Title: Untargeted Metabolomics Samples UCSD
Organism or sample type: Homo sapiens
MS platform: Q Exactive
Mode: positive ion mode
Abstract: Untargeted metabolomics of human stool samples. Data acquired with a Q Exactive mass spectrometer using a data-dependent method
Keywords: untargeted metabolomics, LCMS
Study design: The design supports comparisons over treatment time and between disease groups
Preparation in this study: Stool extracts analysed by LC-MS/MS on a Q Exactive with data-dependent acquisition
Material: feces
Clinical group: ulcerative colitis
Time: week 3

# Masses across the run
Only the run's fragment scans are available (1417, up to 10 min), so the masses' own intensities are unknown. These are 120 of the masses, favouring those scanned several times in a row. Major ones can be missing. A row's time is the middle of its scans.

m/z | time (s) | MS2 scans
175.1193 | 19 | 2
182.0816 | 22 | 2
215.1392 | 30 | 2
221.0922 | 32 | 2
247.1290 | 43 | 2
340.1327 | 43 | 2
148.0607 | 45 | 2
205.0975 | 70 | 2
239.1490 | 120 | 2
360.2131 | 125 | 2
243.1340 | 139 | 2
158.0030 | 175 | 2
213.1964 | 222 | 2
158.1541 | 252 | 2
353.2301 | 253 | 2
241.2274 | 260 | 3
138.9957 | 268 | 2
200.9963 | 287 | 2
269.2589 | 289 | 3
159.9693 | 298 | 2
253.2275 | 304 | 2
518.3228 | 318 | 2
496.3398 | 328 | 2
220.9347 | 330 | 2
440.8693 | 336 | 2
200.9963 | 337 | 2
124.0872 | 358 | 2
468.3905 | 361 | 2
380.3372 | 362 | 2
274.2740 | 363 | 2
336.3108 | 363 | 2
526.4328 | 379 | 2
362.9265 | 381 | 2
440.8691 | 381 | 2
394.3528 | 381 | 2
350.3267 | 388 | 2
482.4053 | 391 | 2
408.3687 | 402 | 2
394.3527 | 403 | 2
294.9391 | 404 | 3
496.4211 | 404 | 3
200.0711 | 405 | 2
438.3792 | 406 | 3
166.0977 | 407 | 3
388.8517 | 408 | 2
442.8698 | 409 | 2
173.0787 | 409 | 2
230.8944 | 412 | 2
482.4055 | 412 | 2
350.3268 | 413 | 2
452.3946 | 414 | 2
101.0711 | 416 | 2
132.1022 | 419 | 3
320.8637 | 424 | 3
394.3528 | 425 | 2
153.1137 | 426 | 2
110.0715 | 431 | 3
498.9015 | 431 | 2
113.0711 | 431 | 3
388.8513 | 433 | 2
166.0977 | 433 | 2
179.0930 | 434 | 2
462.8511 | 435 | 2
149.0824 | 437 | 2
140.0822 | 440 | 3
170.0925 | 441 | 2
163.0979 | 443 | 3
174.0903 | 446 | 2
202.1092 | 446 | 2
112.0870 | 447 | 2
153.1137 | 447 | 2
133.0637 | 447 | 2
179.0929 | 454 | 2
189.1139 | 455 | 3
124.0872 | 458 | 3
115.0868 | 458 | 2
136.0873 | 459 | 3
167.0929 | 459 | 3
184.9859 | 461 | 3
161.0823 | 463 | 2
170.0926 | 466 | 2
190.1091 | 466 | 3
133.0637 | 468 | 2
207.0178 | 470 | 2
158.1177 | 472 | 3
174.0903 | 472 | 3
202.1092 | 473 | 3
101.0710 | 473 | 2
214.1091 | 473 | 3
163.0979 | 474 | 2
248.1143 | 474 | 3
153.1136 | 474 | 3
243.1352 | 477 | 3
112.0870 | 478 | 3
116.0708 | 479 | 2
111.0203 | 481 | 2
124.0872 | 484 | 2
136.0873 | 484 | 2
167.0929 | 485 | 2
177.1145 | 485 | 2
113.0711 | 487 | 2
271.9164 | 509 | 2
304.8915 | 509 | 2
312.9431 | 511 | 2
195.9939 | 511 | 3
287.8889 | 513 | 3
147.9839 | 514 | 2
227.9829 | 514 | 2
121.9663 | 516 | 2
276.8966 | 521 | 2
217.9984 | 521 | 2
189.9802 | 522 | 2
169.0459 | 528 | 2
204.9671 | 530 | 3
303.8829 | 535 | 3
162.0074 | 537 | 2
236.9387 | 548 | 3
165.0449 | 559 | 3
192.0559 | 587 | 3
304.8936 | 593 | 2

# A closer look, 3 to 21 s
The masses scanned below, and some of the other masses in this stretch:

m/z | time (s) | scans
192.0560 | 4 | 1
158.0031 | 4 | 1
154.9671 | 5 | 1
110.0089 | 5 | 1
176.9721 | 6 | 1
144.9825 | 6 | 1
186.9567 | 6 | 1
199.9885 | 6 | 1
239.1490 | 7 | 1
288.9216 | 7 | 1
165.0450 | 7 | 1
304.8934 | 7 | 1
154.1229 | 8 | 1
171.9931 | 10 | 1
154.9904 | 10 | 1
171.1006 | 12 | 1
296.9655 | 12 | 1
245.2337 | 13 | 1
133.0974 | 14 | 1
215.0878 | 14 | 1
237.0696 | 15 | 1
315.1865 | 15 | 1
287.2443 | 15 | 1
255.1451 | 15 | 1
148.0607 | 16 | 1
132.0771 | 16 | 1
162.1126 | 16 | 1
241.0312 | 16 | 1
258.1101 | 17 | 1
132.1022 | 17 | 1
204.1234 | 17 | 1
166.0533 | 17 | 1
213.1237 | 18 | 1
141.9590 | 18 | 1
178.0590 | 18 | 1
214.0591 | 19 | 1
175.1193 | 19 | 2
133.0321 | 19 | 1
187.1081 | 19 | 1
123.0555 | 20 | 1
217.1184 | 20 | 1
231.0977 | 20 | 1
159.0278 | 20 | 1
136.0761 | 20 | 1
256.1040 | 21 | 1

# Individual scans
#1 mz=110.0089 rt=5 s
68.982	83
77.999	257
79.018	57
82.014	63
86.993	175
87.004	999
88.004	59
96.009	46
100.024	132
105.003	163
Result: Probably not a sample metabolite as such: magnesium adduct ion, MgC3H4NO2+.

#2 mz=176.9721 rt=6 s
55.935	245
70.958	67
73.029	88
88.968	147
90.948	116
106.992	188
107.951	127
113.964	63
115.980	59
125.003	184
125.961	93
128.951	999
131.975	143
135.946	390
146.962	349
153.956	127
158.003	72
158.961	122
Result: Reads as inorganic or metal-containing ion.

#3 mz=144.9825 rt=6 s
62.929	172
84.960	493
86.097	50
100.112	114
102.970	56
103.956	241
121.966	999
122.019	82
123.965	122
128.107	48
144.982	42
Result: Reads as inorganic or metal-containing ion.

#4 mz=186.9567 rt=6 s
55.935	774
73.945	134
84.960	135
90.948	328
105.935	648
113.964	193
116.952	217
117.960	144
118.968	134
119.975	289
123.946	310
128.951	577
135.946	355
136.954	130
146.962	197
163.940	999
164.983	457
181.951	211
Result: Reads as inorganic or metal-containing ion.

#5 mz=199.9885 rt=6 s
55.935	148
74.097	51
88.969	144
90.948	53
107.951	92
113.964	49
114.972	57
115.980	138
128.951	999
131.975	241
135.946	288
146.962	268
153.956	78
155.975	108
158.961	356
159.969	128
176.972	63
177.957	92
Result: Reads as inorganic or metal-containing ion.

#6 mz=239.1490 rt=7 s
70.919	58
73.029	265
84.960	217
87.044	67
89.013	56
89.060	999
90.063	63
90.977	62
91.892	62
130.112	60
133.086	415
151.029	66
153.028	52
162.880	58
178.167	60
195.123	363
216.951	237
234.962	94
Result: [M+H]+ of C10H22O6; best candidate, uncertain: pentaethylene glycol, OCCOCCOCCOCCOCCO.
Possible structures for C10H22O6 [M+H]+ (probability): pentaethylene glycol, OCCOCCOCCOCCOCCO (70%); other (30%)
Assigned peaks: 73.029 C3H5O2+; 87.044 C4H7O2+; 89.060 C4H9O2+; 133.086 C6H13O3+; 195.123 C8H19O5+ (loss of C2H4O)

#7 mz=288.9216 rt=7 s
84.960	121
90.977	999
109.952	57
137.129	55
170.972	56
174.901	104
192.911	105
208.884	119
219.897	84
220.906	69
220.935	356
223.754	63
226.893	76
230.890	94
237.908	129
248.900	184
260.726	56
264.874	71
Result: Reads as inorganic or metal-containing ion.

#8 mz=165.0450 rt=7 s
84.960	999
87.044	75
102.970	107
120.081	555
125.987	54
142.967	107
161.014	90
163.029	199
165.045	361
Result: Small ions: 87.044 C4H7O2+. No confident formula. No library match.

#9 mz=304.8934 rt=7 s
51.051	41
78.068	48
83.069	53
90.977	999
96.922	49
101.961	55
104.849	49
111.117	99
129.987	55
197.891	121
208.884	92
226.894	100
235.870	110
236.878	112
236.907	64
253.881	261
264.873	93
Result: Reads as inorganic or metal-containing ion.

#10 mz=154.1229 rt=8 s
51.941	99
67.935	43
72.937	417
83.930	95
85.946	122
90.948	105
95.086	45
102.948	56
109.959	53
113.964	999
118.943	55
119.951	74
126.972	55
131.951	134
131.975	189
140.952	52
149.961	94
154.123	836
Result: Reads as inorganic or metal-containing ion.

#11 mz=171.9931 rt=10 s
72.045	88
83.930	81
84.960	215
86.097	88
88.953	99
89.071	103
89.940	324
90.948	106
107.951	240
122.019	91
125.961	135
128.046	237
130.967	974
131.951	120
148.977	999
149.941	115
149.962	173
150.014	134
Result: Reads as inorganic or metal-containing ion.

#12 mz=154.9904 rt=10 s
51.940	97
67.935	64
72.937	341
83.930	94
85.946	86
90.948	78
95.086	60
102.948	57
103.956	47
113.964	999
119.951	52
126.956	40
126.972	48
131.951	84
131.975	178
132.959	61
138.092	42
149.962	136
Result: Reads as inorganic or metal-containing ion.

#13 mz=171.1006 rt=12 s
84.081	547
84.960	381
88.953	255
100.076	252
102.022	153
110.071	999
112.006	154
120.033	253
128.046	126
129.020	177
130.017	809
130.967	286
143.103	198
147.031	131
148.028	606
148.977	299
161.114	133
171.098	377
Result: Small ions: 110.071 C5H8N3+, 100.076 C5H10NO+. Commonly read as 110.071 (histidine immonium), though other structures fit. No confident formula. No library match.

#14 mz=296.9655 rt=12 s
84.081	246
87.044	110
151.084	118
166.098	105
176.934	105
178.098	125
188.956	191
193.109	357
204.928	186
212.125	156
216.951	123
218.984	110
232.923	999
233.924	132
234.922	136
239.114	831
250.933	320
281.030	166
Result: Reads as inorganic or metal-containing ion. This scan alone may not settle the call.

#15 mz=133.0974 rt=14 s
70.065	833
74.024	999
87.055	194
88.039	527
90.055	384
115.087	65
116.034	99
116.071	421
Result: Composition C5H13N2O2+; not identified further. This scan alone may not settle the call.
Assigned peaks: 70.065 C4H8N+ (loss of CH5NO2); 74.024 C2H4NO2+ (loss of C3H9N); 87.055 C3H7N2O+ (loss of C2H6O); 88.039 C3H6NO2+ (loss of C2H7N); 90.055 C3H8NO2+ (loss of C2H5N); 115.087 C5H11N2O+ (loss of H2O); 116.071 C5H10NO2+ (loss of NH3)

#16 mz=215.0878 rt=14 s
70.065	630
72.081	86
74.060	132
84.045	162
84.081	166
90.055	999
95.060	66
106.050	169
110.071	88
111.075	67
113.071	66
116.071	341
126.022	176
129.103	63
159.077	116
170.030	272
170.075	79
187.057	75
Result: Precursor loses C2H7N to 170.030. Small ions: 106.050 C3H8NO3+. Candidate ion formulas, none certain: C5H15N2O7+ 0.24. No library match.

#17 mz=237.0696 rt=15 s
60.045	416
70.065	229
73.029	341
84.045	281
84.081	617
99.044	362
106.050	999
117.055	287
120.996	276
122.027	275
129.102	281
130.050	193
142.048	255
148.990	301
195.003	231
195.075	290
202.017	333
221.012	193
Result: Small ions: 106.050 C3H8NO3+, 99.044 C5H7O2+, 84.081 C5H10N+, 84.045 C4H6NO+, 73.029 C3H5O2+, 70.065 C4H8N+, 60.045 C2H6NO+. Commonly read as 84.081 (lysine or pipecolate immonium), 84.045 (glutamate or glutamine fragment), 70.065 (proline immonium), though other structures fit. No confident formula. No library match.

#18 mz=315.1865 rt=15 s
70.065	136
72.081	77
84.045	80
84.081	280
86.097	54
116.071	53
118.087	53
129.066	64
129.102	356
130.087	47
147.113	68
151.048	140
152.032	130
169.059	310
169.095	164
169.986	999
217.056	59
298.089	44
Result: Small ions: 147.113 C6H15N2O2+, 129.102 C6H13N2O+, 129.066 C5H9N2O2+, 118.087 C5H12NO2+, 116.071 C5H10NO2+, 86.097 C5H12N+, 84.081 C5H10N+, 84.045 C4H6NO+, 72.081 C4H10N+, 70.065 C4H8N+. Commonly read as 84.081 (lysine or pipecolate immonium), though other structures fit. No confident formula. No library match.

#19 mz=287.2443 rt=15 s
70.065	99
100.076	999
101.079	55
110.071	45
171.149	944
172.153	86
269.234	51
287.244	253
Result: Likely N1,N12-Diacetylspermine, CC(=O)NCCCNCCCCNCCCNC(C)=O (C14H30N4O2, [M+H]+).
Possible structures for C14H30N4O2 [M+H]+ (probability): N1,N12-Diacetylspermine, CC(=O)NCCCNCCCCNCCCNC(C)=O (72%); other (28%)
Assigned peaks: 70.065 C4H8N+; 100.076 C5H10NO+ (piece *CCCNC(C)=O); 110.071 C5H8N3+; 171.149 C9H19N2O+ (piece *CCCCNCCCNC(C)=O); 269.234 C14H29N4O+ (loss of H2O); 287.244 C14H31N4O2+ precursor

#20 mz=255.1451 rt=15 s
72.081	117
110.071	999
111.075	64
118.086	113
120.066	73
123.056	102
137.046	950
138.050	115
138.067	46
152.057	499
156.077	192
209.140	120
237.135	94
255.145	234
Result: Tentatively histidyl-dl-valine, CC(C)C(NC(=O)C(N)Cc1cnc[nH]1)C(=O)O or a related isomer (C11H18N4O3, [M+H]+).
Assigned peaks: 72.081 C4H10N+; 110.071 C5H8N3+; 118.086 C5H12NO2+; 120.066 C4H10NO3+; 123.056 C6H7N2O+; 137.046 C5H5N4O+; 138.067 C6H8N3O+; 156.077 C6H10N3O2+ (loss of C5H9NO); 209.140 C10H17N4O+ (loss of CH2O2); 237.135 C11H17N4O2+ (loss of H2O); 255.145 C11H19N4O3+ precursor

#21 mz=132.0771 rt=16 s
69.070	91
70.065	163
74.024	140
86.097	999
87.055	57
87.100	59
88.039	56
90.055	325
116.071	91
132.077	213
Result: Composition C4H10N3O2+; not identified further. Much of the strong signal is not assigned to this ion.

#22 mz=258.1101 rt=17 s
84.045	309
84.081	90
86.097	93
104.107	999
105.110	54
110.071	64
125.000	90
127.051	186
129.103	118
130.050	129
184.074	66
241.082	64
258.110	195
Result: Composition C8H21NO6P+; not identified further.
Assigned peaks: 84.045 C4H6NO+; 84.081 C5H10N+; 86.097 C5H12N+; 104.107 C5H14NO+; 125.000 C2H6O4P+; 130.050 C5H8NO3+; 184.074 C5H15NO4P+ (loss of C3H6O2); 258.110 C8H21NO6P+ precursor

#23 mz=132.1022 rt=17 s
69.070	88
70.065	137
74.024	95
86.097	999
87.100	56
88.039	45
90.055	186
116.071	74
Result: Tentatively Leucine, CC(C)CC(N)C(=O)O or a related isomer (C6H13NO2, [M+H]+).
Assigned peaks: 69.070 C5H9+ (loss of CH5NO2); 70.065 C4H8N+ (loss of C2H6O2); 74.024 C2H4NO2+ (loss of C4H10); 86.097 C5H12N+ (loss of CH2O2); 88.039 C3H6NO2+ (loss of C3H8); 90.055 C3H8NO2+ (loss of C3H6); 116.071 C5H10NO2+ (loss of CH4)

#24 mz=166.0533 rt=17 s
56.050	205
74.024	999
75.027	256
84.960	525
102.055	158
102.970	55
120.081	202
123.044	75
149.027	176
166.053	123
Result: Likely Methionine sulfoxide, C[S+]([O-])CCC(N)C(=O)O (C5H11NO3S, [M+H]+).
Possible structures for C5H11NO3S [M+H]+ (probability): Methionine sulfoxide, C[S+]([O-])CCC(N)C(=O)O (81%); other (19%)
Assigned peaks: 56.050 C3H6N+; 74.024 C2H4NO2+ (loss of C3H8OS); 102.055 C4H8NO2+ (piece *CCC(N)C(=O)O); 149.027 C5H9O3S+ (loss of NH3); 166.053 C5H12NO3S+ precursor

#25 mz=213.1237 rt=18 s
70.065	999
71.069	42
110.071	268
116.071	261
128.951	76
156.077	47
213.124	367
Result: Ion C10H17N2O3+, likely [M+H]+ of C10H16N2O3; structure open. Class: Carboxylic acids and derivatives. This scan alone may not settle the call.
Possible structures for C10H16N2O3 [M+H]+ (probability): Pro-Pro, O=C(O)C1CCCN1C(=O)C1CCCN1 (37%); other (63%)
Assigned peaks: 70.065 C4H8N+; 116.071 C5H10NO2+ (loss of C5H7NO); 213.124 C10H17N2O3+ precursor

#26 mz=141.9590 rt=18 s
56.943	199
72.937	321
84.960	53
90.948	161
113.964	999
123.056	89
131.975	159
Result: Reads as inorganic or metal-containing ion.

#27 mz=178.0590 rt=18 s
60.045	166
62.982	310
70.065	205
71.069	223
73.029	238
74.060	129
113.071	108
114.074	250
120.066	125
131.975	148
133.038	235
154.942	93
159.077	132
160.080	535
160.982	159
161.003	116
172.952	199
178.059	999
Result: Tentative composition C6H9N3NaO2+. Another ion of the same compound would help confirm this.

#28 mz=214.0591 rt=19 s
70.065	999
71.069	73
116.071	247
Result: Tentative composition C6H13KN3O3+. This scan alone may not settle the call.
Possible structures for C6H13N3O3 [M+K]+ (probability): Citrulline, NC(=O)NCCCC(N)C(=O)O (20%); other (80%)
Assigned peaks: 70.065 C4H8N+; 116.071 C5H10NO2+ (loss of CH3KN2O)

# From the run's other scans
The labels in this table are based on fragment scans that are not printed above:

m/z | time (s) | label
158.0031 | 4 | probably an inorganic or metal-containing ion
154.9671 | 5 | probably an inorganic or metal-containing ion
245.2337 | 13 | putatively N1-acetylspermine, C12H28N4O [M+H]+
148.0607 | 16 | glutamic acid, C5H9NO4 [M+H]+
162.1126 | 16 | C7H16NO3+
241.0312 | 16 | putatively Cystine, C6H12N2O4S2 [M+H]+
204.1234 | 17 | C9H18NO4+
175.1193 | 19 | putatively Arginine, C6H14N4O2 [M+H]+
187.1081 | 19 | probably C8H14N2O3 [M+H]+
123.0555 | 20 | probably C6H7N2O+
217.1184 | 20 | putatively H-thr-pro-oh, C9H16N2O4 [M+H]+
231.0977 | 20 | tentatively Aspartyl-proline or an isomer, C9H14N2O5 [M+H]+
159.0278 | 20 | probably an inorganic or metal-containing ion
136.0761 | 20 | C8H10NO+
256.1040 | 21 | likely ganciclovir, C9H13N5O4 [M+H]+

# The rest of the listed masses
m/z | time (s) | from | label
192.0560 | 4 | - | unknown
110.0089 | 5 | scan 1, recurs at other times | probably a magnesium adduct ion (perhaps background, or a peak's tail)
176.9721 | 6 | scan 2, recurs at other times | probably an inorganic or metal-containing ion (perhaps background, or a peak's tail)
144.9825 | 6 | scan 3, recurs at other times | probably an inorganic or metal-containing ion (perhaps background, or a peak's tail)
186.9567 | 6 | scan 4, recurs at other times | probably an inorganic or metal-containing ion (perhaps background, or a peak's tail)
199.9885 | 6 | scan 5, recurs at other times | probably an inorganic or metal-containing ion (perhaps background, or a peak's tail)
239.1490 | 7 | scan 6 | tentatively pentaethylene glycol, C10H22O6 [M+H]+, usually a lab contaminant
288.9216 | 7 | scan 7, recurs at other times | probably an inorganic or metal-containing ion (perhaps background, or a peak's tail)
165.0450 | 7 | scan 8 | unknown
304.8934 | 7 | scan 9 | probably an inorganic or metal-containing ion
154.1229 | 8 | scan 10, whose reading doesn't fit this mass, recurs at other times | unknown (perhaps background, or a peak's tail)
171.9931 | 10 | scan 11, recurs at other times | probably an inorganic or metal-containing ion (perhaps background, or a peak's tail)
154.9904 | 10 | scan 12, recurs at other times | probably an inorganic or metal-containing ion (perhaps background, or a peak's tail)
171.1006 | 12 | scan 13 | unknown
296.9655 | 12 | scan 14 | probably an inorganic or metal-containing ion
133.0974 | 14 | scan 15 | probably C5H13N2O2+
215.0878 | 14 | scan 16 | unknown
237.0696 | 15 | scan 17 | unknown
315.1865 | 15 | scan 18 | unknown
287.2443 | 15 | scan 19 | likely N1,N12-Diacetylspermine, C14H30N4O2 [M+H]+
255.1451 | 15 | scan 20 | tentatively histidyl-dl-valine or an isomer, C11H18N4O3 [M+H]+
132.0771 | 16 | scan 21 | probably C4H10N3O2+ (the spectrum may be mixed)
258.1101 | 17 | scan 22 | C8H21NO6P+
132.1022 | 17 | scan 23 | tentatively Leucine or an isomer, C6H13NO2 [M+H]+
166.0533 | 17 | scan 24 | likely Methionine sulfoxide, C5H11NO3S [M+H]+
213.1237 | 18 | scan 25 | probably C10H16N2O3 [M+H]+
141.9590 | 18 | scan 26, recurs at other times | probably an inorganic or metal-containing ion (perhaps background, or a peak's tail)
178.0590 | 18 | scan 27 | tentatively C6H9N3NaO2+
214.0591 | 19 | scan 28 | tentatively C6H13KN3O3+
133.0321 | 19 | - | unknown